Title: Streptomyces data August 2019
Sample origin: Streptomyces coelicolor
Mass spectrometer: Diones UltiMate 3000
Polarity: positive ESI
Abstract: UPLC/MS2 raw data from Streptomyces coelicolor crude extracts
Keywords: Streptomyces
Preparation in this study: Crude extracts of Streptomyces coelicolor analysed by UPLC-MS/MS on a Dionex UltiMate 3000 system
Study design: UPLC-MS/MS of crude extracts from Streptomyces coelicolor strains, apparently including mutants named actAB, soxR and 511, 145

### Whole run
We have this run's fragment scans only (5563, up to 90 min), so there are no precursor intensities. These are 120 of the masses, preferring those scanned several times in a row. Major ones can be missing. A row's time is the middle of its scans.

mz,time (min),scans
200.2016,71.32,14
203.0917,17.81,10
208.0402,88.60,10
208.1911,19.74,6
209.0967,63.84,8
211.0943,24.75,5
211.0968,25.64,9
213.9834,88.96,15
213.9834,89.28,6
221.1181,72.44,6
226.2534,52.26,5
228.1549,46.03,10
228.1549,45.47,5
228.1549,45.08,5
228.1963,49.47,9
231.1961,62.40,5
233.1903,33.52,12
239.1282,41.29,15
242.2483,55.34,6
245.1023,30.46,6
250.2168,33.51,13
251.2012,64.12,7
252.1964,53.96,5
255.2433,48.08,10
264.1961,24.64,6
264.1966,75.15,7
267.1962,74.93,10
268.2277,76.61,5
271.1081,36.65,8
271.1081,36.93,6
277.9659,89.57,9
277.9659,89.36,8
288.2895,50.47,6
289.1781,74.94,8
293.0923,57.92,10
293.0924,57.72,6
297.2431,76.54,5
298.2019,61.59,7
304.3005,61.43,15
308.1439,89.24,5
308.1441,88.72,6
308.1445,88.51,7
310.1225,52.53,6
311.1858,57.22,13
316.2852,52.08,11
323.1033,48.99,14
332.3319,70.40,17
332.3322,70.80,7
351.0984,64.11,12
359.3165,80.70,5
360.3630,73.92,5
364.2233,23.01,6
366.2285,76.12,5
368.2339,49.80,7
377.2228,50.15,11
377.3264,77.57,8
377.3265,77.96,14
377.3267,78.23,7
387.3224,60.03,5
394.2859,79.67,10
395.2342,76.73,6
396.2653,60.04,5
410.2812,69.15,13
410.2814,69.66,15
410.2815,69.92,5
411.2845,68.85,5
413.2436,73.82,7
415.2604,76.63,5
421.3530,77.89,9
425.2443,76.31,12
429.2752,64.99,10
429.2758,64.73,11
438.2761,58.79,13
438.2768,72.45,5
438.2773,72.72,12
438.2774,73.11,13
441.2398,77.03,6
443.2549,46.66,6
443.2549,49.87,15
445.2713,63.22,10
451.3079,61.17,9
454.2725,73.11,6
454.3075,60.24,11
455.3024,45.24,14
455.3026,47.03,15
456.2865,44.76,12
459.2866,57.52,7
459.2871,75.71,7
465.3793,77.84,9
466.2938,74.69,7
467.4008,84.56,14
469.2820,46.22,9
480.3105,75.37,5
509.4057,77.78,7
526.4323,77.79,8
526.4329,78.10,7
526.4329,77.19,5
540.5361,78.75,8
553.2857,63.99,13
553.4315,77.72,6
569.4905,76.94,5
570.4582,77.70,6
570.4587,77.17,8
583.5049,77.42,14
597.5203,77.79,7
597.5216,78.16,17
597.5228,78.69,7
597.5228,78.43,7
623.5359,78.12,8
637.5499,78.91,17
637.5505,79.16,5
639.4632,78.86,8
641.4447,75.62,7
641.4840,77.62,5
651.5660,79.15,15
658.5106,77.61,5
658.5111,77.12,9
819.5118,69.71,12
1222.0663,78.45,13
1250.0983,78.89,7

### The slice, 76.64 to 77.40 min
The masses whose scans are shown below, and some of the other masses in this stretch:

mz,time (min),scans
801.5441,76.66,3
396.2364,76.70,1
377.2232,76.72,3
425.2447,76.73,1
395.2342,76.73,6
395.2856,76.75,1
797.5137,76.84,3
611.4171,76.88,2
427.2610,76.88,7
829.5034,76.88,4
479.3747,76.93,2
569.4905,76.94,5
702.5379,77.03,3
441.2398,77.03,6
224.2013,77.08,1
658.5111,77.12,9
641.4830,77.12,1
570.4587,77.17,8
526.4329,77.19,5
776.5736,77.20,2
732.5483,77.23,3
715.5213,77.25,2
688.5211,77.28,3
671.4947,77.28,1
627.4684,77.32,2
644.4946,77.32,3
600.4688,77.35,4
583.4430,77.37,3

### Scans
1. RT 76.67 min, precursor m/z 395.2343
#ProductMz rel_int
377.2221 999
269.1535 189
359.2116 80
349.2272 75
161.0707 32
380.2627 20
Ion formula probably C24H31N2O3+. (p = 0.83).
Peaks:
  269.1535: C18H21O2+ (C6H10N2O lost)
  349.2272: C23H29N2O+ (CH2O2 lost)
  359.2116: C24H27N2O+ (2 H2O lost)
  377.2221: C24H29N2O2+ (H2O lost)

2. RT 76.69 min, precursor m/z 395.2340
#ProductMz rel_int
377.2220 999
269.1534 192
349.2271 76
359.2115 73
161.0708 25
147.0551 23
Ion formula probably C24H31N2O3+. (p = 0.83).
Peaks:
  269.1534: C18H21O2+ (C6H10N2O lost)
  349.2271: C23H29N2O+ (CH2O2 lost)
  359.2115: C24H27N2O+ (2 H2O lost)
  377.2220: C24H29N2O2+ (H2O lost)

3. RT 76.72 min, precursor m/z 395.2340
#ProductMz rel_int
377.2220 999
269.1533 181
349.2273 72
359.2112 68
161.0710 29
Ion formula probably C24H31N2O3+. (p = 0.83).
Peaks:
  269.1533: C18H21O2+ (C6H10N2O lost)
  349.2273: C23H29N2O+ (CH2O2 lost)
  359.2112: C24H27N2O+ (2 H2O lost)
  377.2220: C24H29N2O2+ (H2O lost)

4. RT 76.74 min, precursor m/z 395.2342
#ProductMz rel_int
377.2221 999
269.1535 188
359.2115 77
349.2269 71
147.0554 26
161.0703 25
Ion formula probably C24H31N2O3+. (p = 0.83).
Peaks:
  269.1535: C18H21O2+ (C6H10N2O lost)
  349.2269: C23H29N2O+ (CH2O2 lost)
  359.2115: C24H27N2O+ (2 H2O lost)
  377.2221: C24H29N2O2+ (H2O lost)

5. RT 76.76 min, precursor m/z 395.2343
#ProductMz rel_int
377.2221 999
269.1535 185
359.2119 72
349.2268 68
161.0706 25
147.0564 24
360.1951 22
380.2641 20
Ion formula probably C24H31N2O3+. (p = 0.83).
Peaks:
  269.1535: C18H21O2+ (C6H10N2O lost)
  349.2268: C23H29N2O+ (CH2O2 lost)
  359.2119: C24H27N2O+ (2 H2O lost)
  377.2221: C24H29N2O2+ (H2O lost)

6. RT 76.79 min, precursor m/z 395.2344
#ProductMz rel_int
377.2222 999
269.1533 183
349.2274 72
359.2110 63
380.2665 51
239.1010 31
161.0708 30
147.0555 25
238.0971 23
Ion formula probably C24H31N2O3+. (p = 0.83).
Peaks:
  269.1533: C18H21O2+ (C6H10N2O lost)
  349.2274: C23H29N2O+ (CH2O2 lost)
  359.2110: C24H27N2O+ (2 H2O lost)
  377.2222: C24H29N2O2+ (H2O lost)

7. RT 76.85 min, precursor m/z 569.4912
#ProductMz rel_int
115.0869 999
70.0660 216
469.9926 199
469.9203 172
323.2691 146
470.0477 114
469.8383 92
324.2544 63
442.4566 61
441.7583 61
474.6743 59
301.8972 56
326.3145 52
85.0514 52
Ion C33H65N2O5+, likely [M+H]+ of C33H64N2O5; structure open. (p = 0.74).
Peaks:
  70.0660: C4H8N+
  115.0869: C5H11N2O+
  323.2691: C19H35N2O2+
  324.2544: C19H34NO3+
Possible structures for C33H64N2O5 [M+H]+ (probability):
  0.13 CCCCCCCCCCCCCC(=O)OC(CCCCCC)CCCCCCC(=O)NC(CCCN)C(=O)O
  0.13 5-amino-2-(7-octadecanoyloxydecanoylamino)pentanoic acid, CCCCCCCCCCCCCCCCCC(=O)OC(CCC)CCCCCC(=O)NC(CCCN)C(=O)O
  0.09 5-amino-2-(9-decanoyloxyoctadecanoylamino)pentanoic acid, CCCCCCCCCC(=O)OC(CCCCCCCCC)CCCCCCCC(=O)NC(CCCN)C(=O)O
  0.08 5-amino-2-(9-undecanoyloxyheptadecanoylamino)pentanoic acid, CCCCCCCCCCC(=O)OC(CCCCCCCC)CCCCCCCC(=O)NC(CCCN)C(=O)O
  0.05 5-amino-2-(8-dodecanoyloxyhexadecanoylamino)pentanoic acid, CCCCCCCCCCCC(=O)OC(CCCCCCCC)CCCCCCC(=O)NC(CCCN)C(=O)O
  0.52 other

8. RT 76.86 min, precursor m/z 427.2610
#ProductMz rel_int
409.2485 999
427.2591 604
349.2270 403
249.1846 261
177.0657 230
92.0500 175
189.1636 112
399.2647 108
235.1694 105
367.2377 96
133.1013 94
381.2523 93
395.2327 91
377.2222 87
Ion formula probably C25H35N2O4+. (p = 0.86).
Peaks:
  92.0500: C6H6N+
  133.1013: C10H13+
  177.0657: C9H9N2O2+
  189.1636: C14H21+
  235.1694: C15H23O2+ (C10H12N2O2 lost)
  249.1846: C16H25O2+ (C9H10N2O2 lost)
  349.2270: C23H29N2O+ (C2H6O3 lost)
  367.2377: C23H31N2O2+ (C2H4O2 lost)
  377.2222: C24H29N2O2+
  395.2327: C24H31N2O3+ (CH4O lost)
  399.2647: C24H35N2O3+ (CO lost)
  409.2485: C25H33N2O3+ (H2O lost)
  427.2591: C25H35N2O4+ (precursor)

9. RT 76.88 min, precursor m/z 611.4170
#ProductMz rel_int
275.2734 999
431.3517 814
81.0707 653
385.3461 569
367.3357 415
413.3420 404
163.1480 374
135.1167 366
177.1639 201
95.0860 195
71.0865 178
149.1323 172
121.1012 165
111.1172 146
Ion C34H59O9+, likely [M+H]+ of C34H58O9; structure open. (p = 0.76).
Peaks:
  71.0865: C5H11+
  81.0707: C6H9+
  95.0860: C7H11+
  111.1172: C8H15+
  121.1012: C9H13+
  135.1167: C10H15+
  149.1323: C11H17+
  163.1480: C12H19+
  177.1639: C13H21+
  275.2734: C20H35+
  367.3357: C27H43+
  385.3461: C27H45O+
  413.3420: C28H45O2+ (C6H14O7 lost)
  431.3517: C28H47O3+ (C6H12O6 lost)

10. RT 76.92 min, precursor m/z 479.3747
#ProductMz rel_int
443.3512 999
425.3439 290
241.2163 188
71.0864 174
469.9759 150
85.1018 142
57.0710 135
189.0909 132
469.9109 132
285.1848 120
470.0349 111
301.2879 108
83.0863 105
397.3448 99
Ion formula probably C29H51O5+. (p = 0.89). Likely class: Steroids and steroid derivatives.
Peaks:
  57.0710: C4H9+
  71.0864: C5H11+
  83.0863: C6H11+
  85.1018: C6H13+
  189.0909: C12H13O2+
  241.2163: C15H29O2+
  425.3439: C29H45O2+ (3 H2O lost)
  443.3512: C29H47O3+ (2 H2O lost)

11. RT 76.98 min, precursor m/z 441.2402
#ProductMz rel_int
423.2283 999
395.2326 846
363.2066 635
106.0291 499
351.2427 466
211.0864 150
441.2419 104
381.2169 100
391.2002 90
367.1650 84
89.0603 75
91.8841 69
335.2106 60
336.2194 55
Ion C25H33N2O5+, likely [M+H]+ of C25H32N2O5; structure open. (p = 0.76).
Peaks:
  106.0291: C6H4NO+
  211.0864: C13H11N2O+
  336.2194: C19H30NO4+ (C6H3NO lost)
  351.2427: C23H31N2O+ (C2H2O4 lost)
  363.2066: C23H27N2O2+ (C2H6O3 lost)
  367.1650: C21H23N2O4+ (C4H10O lost)
  381.2169: C23H29N2O3+ (C2H4O2 lost)
  395.2326: C24H31N2O3+ (CH2O2 lost)
  423.2283: C25H31N2O4+ (H2O lost)
  441.2419: C25H33N2O5+ (precursor)

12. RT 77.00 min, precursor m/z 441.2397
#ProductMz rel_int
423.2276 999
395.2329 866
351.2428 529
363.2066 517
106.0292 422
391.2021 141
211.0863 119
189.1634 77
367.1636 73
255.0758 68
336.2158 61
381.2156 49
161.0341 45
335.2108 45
Ion C25H33N2O5+, likely [M+H]+ of C25H32N2O5; structure open. (p = 0.76).
Peaks:
  106.0292: C6H4NO+
  161.0341: C8H5N2O2+
  189.1634: C14H21+
  211.0863: C13H11N2O+
  255.0758: C14H11N2O3+ (C11H22O2 lost)
  335.2108: C22H27N2O+ (C3H6O4 lost)
  336.2158: C19H30NO4+ (C6H3NO lost)
  351.2428: C23H31N2O+ (C2H2O4 lost)
  363.2066: C23H27N2O2+ (C2H6O3 lost)
  391.2021: C24H27N2O3+
  395.2329: C24H31N2O3+ (CH2O2 lost)
  423.2276: C25H31N2O4+ (H2O lost)

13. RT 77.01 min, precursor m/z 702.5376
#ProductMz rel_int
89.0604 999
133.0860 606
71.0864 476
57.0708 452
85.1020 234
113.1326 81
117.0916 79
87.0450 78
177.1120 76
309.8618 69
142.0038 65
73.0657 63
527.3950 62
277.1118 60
Ion C35H76NO12+, likely [M+NH4]+ of C35H72O12; structure open. (p = 0.94). Likely class: Organooxygen compounds.
Peaks:
  57.0708: C4H9+
  71.0864: C5H11+
  73.0657: C4H9O+
  85.1020: C6H13+
  87.0450: C4H7O2+
  89.0604: C4H9O2+
  113.1326: C8H17+
  117.0916: C6H13O2+
  133.0860: C6H13O3+
  177.1120: C8H17O4+

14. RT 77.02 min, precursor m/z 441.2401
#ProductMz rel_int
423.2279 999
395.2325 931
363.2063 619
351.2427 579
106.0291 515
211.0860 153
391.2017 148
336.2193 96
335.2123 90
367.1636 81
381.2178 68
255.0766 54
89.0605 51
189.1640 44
Ion C25H33N2O5+, likely [M+H]+ of C25H32N2O5; structure open. (p = 0.76).
Peaks:
  106.0291: C6H4NO+
  189.1640: C14H21+
  211.0860: C13H11N2O+
  255.0766: C14H11N2O3+ (C11H22O2 lost)
  335.2123: C22H27N2O+ (C3H6O4 lost)
  336.2193: C19H30NO4+ (C6H3NO lost)
  351.2427: C23H31N2O+ (C2H2O4 lost)
  363.2063: C23H27N2O2+ (C2H6O3 lost)
  381.2178: C23H29N2O3+ (C2H4O2 lost)
  391.2017: C24H27N2O3+
  395.2325: C24H31N2O3+ (CH2O2 lost)
  423.2279: C25H31N2O4+ (H2O lost)

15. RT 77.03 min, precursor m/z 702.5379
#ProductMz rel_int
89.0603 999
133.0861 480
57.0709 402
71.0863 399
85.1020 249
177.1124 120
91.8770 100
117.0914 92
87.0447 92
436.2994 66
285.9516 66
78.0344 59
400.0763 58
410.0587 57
Ion C35H76NO12+, likely [M+NH4]+ of C35H72O12; structure open. (p = 0.93). Likely class: Organooxygen compounds.
Peaks:
  57.0709: C4H9+
  71.0863: C5H11+
  85.1020: C6H13+
  87.0447: C4H7O2+
  89.0603: C4H9O2+
  117.0914: C6H13O2+
  133.0861: C6H13O3+
  177.1124: C8H17O4+

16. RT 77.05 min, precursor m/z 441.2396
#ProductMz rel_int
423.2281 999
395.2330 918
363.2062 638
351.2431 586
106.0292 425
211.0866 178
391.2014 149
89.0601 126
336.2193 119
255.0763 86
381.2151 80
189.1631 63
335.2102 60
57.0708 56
Ion C25H33N2O5+, likely [M+H]+ of C25H32N2O5; structure open. (p = 0.75).
Peaks:
  57.0708: C4H9+
  106.0292: C6H4NO+
  211.0866: C13H11N2O+
  255.0763: C14H11N2O3+ (C11H22O2 lost)
  336.2193: C19H30NO4+ (C6H3NO lost)
  351.2431: C23H31N2O+ (C2H2O4 lost)
  363.2062: C23H27N2O2+ (C2H6O3 lost)
  391.2014: C24H27N2O3+
  395.2330: C24H31N2O3+ (CH2O2 lost)
  423.2281: C25H31N2O4+ (H2O lost)

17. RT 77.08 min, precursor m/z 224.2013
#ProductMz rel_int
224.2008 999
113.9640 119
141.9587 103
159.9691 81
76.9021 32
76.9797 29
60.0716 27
Likely inorganic or metal-containing ion. (p = 0.80)

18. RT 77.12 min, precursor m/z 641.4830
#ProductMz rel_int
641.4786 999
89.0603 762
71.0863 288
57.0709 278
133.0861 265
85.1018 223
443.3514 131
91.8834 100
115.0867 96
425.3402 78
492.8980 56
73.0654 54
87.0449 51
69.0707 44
No annotation.

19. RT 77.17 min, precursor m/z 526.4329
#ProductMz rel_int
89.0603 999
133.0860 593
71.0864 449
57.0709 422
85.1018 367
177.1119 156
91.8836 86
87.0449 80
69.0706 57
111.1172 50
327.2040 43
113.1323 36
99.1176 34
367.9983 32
Tentatively CCCCCCCCCCCCCOCCOCCOCCOCCOCCOCCOCCO or a related isomer (C27H56O8, [M+NH4]+). (p = 0.69). Likely class: Organooxygen compounds.
Peaks:
  57.0709: C4H9+
  69.0706: C5H9+
  71.0864: C5H11+
  85.1018: C6H13+
  87.0449: C4H7O2+
  111.1172: C8H15+

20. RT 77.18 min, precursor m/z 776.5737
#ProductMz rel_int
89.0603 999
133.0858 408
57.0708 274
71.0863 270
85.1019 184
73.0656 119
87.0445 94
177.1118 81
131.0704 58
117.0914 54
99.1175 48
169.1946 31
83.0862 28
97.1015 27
Ion C38H82NO14+, likely [M+NH4]+ of C38H78O14; structure open. (p = 0.93). Likely class: Organooxygen compounds.
Peaks:
  57.0708: C4H9+
  71.0863: C5H11+
  73.0656: C4H9O+
  85.1019: C6H13+
  87.0445: C4H7O2+
  89.0603: C4H9O2+
  99.1175: C7H15+
  117.0914: C6H13O2+
  131.0704: C6H11O3+
  133.0858: C6H13O3+
  177.1118: C8H17O4+
Possible structures for C38H78O14 [M+NH4]+ (probability):
  0.47 CCCCCCCCCCCCOCCOCCOCCOCCOCCOCCOCCOCCOCCOCCOCCOCCOCCO
  0.53 other

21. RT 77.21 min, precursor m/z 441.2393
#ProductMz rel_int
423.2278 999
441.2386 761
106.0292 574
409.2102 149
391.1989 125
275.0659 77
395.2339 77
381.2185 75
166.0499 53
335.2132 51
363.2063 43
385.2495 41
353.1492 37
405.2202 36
Ion formula probably C25H33N2O5+. (p = 0.85).
Peaks:
  106.0292: C6H4NO+
  166.0499: C8H8NO3+
  275.0659: C13H11N2O5+ (C12H22 lost)
  335.2132: C22H27N2O+ (C3H6O4 lost)
  363.2063: C23H27N2O2+ (C2H6O3 lost)
  381.2185: C23H29N2O3+ (C2H4O2 lost)
  385.2495: C23H33N2O3+ (C2O2 lost)
  395.2339: C24H31N2O3+ (CH2O2 lost)
  423.2278: C25H31N2O4+ (H2O lost)
  441.2386: C25H33N2O5+ (precursor)

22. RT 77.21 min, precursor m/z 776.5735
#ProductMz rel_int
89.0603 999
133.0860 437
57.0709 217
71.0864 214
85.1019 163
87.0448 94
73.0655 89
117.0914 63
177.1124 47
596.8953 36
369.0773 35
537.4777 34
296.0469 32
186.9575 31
Ion C38H82NO14+, likely [M+NH4]+ of C38H78O14; structure open. (p = 0.91). Likely class: Organooxygen compounds.
Peaks:
  57.0709: C4H9+
  71.0864: C5H11+
  73.0655: C4H9O+
  85.1019: C6H13+
  87.0448: C4H7O2+
  89.0603: C4H9O2+
  117.0914: C6H13O2+
  133.0860: C6H13O3+
  177.1124: C8H17O4+
Possible structures for C38H78O14 [M+NH4]+ (probability):
  0.47 CCCCCCCCCCCCOCCOCCOCCOCCOCCOCCOCCOCCOCCOCCOCCOCCOCCO
  0.53 other

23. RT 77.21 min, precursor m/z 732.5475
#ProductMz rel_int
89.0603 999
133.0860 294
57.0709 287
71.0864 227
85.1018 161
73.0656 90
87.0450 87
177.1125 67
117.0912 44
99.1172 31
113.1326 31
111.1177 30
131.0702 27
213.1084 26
Ion C36H78NO13+, likely [M+NH4]+ of C36H74O13; structure open. (p = 0.90). Likely class: Organooxygen compounds.
Peaks:
  57.0709: C4H9+
  71.0864: C5H11+
  73.0656: C4H9O+
  85.1018: C6H13+
  87.0450: C4H7O2+
  89.0603: C4H9O2+
  117.0912: C6H13O2+
  133.0860: C6H13O3+
  177.1125: C8H17O4+
Possible structures for C36H74O13 [M+NH4]+ (probability):
  0.46 CCCCCCCCCCCCOCCOCCOCCOCCOCCOCCOCCOCCOCCOCCOCCOCCO
  0.54 other

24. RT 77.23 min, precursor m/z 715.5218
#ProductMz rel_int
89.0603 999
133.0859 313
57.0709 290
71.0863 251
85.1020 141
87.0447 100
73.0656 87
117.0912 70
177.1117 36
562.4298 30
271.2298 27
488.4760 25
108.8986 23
Elutes with scan 23, and together they fit one molecule, C36H74O13, as [M+NH4]+ there and [M+H]+ here. That would make the ion C36H75O13+.
Peaks:
  57.0709: C4H9+
  71.0863: C5H11+
  73.0656: C4H9O+
  85.1020: C6H13+
  87.0447: C4H7O2+
  89.0603: C4H9O2+
  117.0912: C6H13O2+
  133.0859: C6H13O3+
Possible structures for C36H74O13 [M+H]+ (probability):
  0.49 CCCCCCCCCCCCOCCOCCOCCOCCOCCOCCOCCOCCOCCOCCOCCOCCO
  0.51 other

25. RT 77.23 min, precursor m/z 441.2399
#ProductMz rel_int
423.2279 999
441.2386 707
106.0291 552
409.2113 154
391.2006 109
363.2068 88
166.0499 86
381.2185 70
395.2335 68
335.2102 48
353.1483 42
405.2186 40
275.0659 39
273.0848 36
Ion formula probably C25H33N2O5+. (p = 0.85).
Peaks:
  106.0291: C6H4NO+
  166.0499: C8H8NO3+
  363.2068: C23H27N2O2+ (C2H6O3 lost)
  381.2185: C23H29N2O3+ (C2H4O2 lost)
  391.2006: C24H27N2O3+
  395.2335: C24H31N2O3+ (CH2O2 lost)
  409.2113: C24H29N2O4+ (CH4O lost)
  423.2279: C25H31N2O4+ (H2O lost)
  441.2386: C25H33N2O5+ (precursor)

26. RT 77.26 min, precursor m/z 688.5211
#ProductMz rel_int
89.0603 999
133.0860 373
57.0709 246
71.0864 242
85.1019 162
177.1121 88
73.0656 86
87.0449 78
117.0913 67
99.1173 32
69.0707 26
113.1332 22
Tentatively CCCCCCCCCCCCOCCOCCOCCOCCOCCOCCOCCOCCOCCOCCOCCO or a related isomer (C34H70O12, [M+NH4]+). (p = 0.57).
Peaks:
  57.0709: C4H9+
  71.0864: C5H11+
  73.0656: C4H9O+
  85.1019: C6H13+
  87.0449: C4H7O2+
  89.0603: C4H9O2+
  117.0913: C6H13O2+
  133.0860: C6H13O3+
  177.1121: C8H17O4+

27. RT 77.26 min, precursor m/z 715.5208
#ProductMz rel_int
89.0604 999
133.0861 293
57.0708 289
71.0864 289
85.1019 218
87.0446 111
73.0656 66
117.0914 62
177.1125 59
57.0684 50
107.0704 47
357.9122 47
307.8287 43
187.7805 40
Comes out with scan 23, and together they fit one molecule, C36H74O13, as [M+NH4]+ there and [M+H]+ here. That would make the ion C36H75O13+.
Peaks:
  57.0708: C4H9+
  71.0864: C5H11+
  73.0656: C4H9O+
  85.1019: C6H13+
  87.0446: C4H7O2+
  89.0604: C4H9O2+
  107.0704: C4H11O3+
  117.0914: C6H13O2+
  133.0861: C6H13O3+
  177.1125: C8H17O4+
Possible structures for C36H74O13 [M+H]+ (probability):
  0.49 CCCCCCCCCCCCOCCOCCOCCOCCOCCOCCOCCOCCOCCOCCOCCOCCO
  0.51 other

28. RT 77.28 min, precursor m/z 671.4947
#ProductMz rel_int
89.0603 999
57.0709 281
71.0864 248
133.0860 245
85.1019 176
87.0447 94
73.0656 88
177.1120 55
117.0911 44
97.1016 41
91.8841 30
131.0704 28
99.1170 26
Appears at about the same time as scan 26, and the two masses fit one molecule, C34H70O12, as [M+NH4]+ there and [M+H]+ here. Tentatively CCCCCCCCCCCCOCCOCCOCCOCCOCCOCCOCCOCCOCCOCCOCCO or a related isomer (C34H70O12, [M+H]+). (p = 0.53). Likely class: Organooxygen compounds.
Peaks:
  57.0709: C4H9+
  71.0864: C5H11+
  73.0656: C4H9O+
  85.1019: C6H13+
  87.0447: C4H7O2+
  89.0603: C4H9O2+
  97.1016: C7H13+
  117.0911: C6H13O2+
  133.0860: C6H13O3+
  177.1120: C8H17O4+

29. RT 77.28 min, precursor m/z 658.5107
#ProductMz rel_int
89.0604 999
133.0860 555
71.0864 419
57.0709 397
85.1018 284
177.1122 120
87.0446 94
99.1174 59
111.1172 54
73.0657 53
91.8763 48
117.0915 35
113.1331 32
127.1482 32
Tentatively C13-Alcohol-10-ethoxylate, CCCCCCCCCCCCCOCCOCCOCCOCCOCCOCCOCCOCCOCCOCCO or a related isomer (C33H68O11, [M+NH4]+). (p = 0.52). Likely class: Organooxygen compounds.
Peaks:
  57.0709: C4H9+
  71.0864: C5H11+
  73.0657: C4H9O+
  85.1018: C6H13+
  87.0446: C4H7O2+
  89.0604: C4H9O2+
  99.1174: C7H15+
  111.1172: C8H15+
  133.0860: C6H13O3+
  177.1122: C8H17O4+
Possible structures for C33H68O11 [M+NH4]+ (probability):
  0.38 C13-Alcohol-10-ethoxylate, CCCCCCCCCCCCCOCCOCCOCCOCCOCCOCCOCCOCCOCCOCCO
  0.04 CC(C)CCCCCCCCCCOCCOCCOCCOCCOCCOCCOCCOCCOCCOCCO
  0.58 other

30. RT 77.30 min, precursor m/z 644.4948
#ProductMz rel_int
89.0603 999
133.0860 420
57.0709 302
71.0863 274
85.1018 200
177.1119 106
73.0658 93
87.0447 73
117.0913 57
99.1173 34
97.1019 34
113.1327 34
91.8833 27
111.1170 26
Tentatively CCCCCCCCCCCCOCCOCCOCCOCCOCCOCCOCCOCCOCCOCCO or a related isomer (C32H66O11, [M+NH4]+). (p = 0.54). Likely class: Organooxygen compounds.
Peaks:
  57.0709: C4H9+
  71.0863: C5H11+
  73.0658: C4H9O+
  85.1018: C6H13+
  87.0447: C4H7O2+
  89.0603: C4H9O2+
  117.0913: C6H13O2+
  133.0860: C6H13O3+
  177.1119: C8H17O4+

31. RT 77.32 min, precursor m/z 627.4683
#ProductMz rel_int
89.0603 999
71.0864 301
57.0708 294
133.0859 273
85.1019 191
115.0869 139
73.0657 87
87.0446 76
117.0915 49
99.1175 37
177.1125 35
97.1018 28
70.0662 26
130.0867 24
Appears at about the same time as scan 30, and together they fit one molecule, C32H66O11, as [M+NH4]+ there and [M+H]+ here. Tentatively CCCCCCCCCCCCOCCOCCOCCOCCOCCOCCOCCOCCOCCOCCO or a related isomer (C32H66O11, [M+H]+). (p = 0.50). Likely class: Organooxygen compounds.
Peaks:
  57.0708: C4H9+
  71.0864: C5H11+
  73.0657: C4H9O+
  85.1019: C6H13+
  87.0446: C4H7O2+
  89.0603: C4H9O2+
  117.0915: C6H13O2+
  133.0859: C6H13O3+

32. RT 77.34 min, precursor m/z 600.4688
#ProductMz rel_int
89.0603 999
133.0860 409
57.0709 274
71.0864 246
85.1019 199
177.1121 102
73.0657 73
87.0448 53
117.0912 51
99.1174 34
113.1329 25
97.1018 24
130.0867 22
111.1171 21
C30H62O10, seen as [M+NH4]+. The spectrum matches Polidocanol, CCCCCCCCCCCCOCCOCCOCCOCCOCCOCCOCCOCCOCCO (MSI level 2). Chain isomers are possible. Compound class: Organooxygen compounds.
Peaks:
  57.0709: C4H9+
  71.0864: C5H11+
  73.0657: C4H9O+
  85.1019: C6H13+
  87.0448: C4H7O2+
  89.0603: C4H9O2+
  97.1018: C7H13+
  99.1174: C7H15+
  111.1171: C8H15+
  113.1329: C8H17+
  117.0912: C6H13O2+
  133.0860: C6H13O3+
  177.1121: C8H17O4+

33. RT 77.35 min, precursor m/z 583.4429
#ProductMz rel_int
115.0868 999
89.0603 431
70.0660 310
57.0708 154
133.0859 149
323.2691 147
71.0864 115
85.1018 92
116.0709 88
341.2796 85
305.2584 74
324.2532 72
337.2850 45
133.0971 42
Comes out with scan 32, and the two masses fit one molecule, C30H62O10, as [M+NH4]+ there and [M+H]+ here. Without that clue: Unknown.

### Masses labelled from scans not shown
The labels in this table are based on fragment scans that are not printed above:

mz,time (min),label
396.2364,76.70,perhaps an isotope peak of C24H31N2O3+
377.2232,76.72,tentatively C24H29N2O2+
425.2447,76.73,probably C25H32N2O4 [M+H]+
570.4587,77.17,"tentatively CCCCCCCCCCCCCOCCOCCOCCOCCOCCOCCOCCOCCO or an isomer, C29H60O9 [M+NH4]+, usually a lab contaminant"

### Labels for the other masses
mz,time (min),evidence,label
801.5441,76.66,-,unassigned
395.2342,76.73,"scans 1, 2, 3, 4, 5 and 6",tentatively C24H31N2O3+
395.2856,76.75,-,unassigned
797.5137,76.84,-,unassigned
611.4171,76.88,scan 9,probably C34H58O9 [M+H]+
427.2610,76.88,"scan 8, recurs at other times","tentatively C25H35N2O4+ (perhaps background, or a peak's tail)"
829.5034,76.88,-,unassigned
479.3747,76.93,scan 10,tentatively C29H51O5+
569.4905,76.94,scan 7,probably C33H64N2O5 [M+H]+
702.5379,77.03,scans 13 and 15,probably C35H72O12 [M+NH4]+
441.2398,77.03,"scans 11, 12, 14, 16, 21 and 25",probably C25H32N2O5 [M+H]+
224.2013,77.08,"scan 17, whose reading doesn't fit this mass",unassigned
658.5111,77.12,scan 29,"tentatively C13-Alcohol-10-ethoxylate or an isomer, C33H68O11 [M+NH4]+, usually a lab contaminant"
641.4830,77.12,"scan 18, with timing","probably [M+H]+ of the molecule that gives 658.5111 (tentatively C13-Alcohol-10-ethoxylate or an isomer), usually a lab contaminant"
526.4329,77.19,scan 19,"tentatively CCCCCCCCCCCCCOCCOCCOCCOCCOCCOCCOCCO or an isomer, C27H56O8 [M+NH4]+, usually a lab contaminant"
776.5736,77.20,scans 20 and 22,"probably C38H78O14 [M+NH4]+, in a PEG-type series, so probably a contaminant"
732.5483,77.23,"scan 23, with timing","probably [M+NH4]+ of the molecule that gives 715.5213 (C36H74O13), in a PEG-type series, so probably a contaminant"
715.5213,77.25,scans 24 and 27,"probably C36H74O13 [M+H]+, in a PEG-type series, so probably a contaminant"
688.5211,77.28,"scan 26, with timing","probably [M+NH4]+ of the molecule that gives 671.4947 (C34H70O12), usually a lab contaminant"
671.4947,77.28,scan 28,"tentatively CCCCCCCCCCCCOCCOCCOCCOCCOCCOCCOCCOCCOCCOCCOCCO or an isomer, C34H70O12 [M+H]+, usually a lab contaminant"
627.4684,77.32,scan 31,"tentatively CCCCCCCCCCCCOCCOCCOCCOCCOCCOCCOCCOCCOCCOCCO or an isomer, C32H66O11 [M+H]+, usually a lab contaminant"
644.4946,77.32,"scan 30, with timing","probably [M+NH4]+ of the molecule that gives 627.4684 (tentatively CCCCCCCCCCCCOCCOCCOCCOCCOCCOCCOCCOCCOCCOCCO or an isomer), usually a lab contaminant"
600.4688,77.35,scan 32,"putatively Polidocanol or an isomer, C30H62O10 [M+NH4]+, usually a lab contaminant"
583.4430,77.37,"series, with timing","probably [M+H]+ of the molecule that gives 600.4688 (putatively Polidocanol or an isomer), usually a lab contaminant"

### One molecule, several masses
- At 77.12 min, 2 masses probably come from one molecule, tentatively C13-Alcohol-10-ethoxylate or an isomer (C33H68O11), usually a lab contaminant: 658.5111 [M+NH4]+ and 641.4830 [M+H]+.
- At 77.25 min, 2 masses probably come from one molecule, C36H74O13, in a PEG-type series, so probably a contaminant: 715.5213 [M+H]+ and 732.5483 [M+NH4]+.
- At 77.28 min, 2 masses probably come from one molecule, tentatively CCCCCCCCCCCCOCCOCCOCCOCCOCCOCCOCCOCCOCCOCCOCCO or an isomer (C34H70O12), usually a lab contaminant: 671.4947 [M+H]+ and 688.5211 [M+NH4]+.
- At 77.32 min, 2 masses probably come from one molecule, tentatively CCCCCCCCCCCCOCCOCCOCCOCCOCCOCCOCCOCCOCCOCCO or an isomer (C32H66O11), usually a lab contaminant: 627.4684 [M+H]+ and 644.4946 [M+NH4]+.
- At 77.35 min, 2 masses probably come from one molecule, putatively Polidocanol or an isomer (C30H62O10), usually a lab contaminant: 600.4688 [M+NH4]+ and 583.4430 [M+H]+.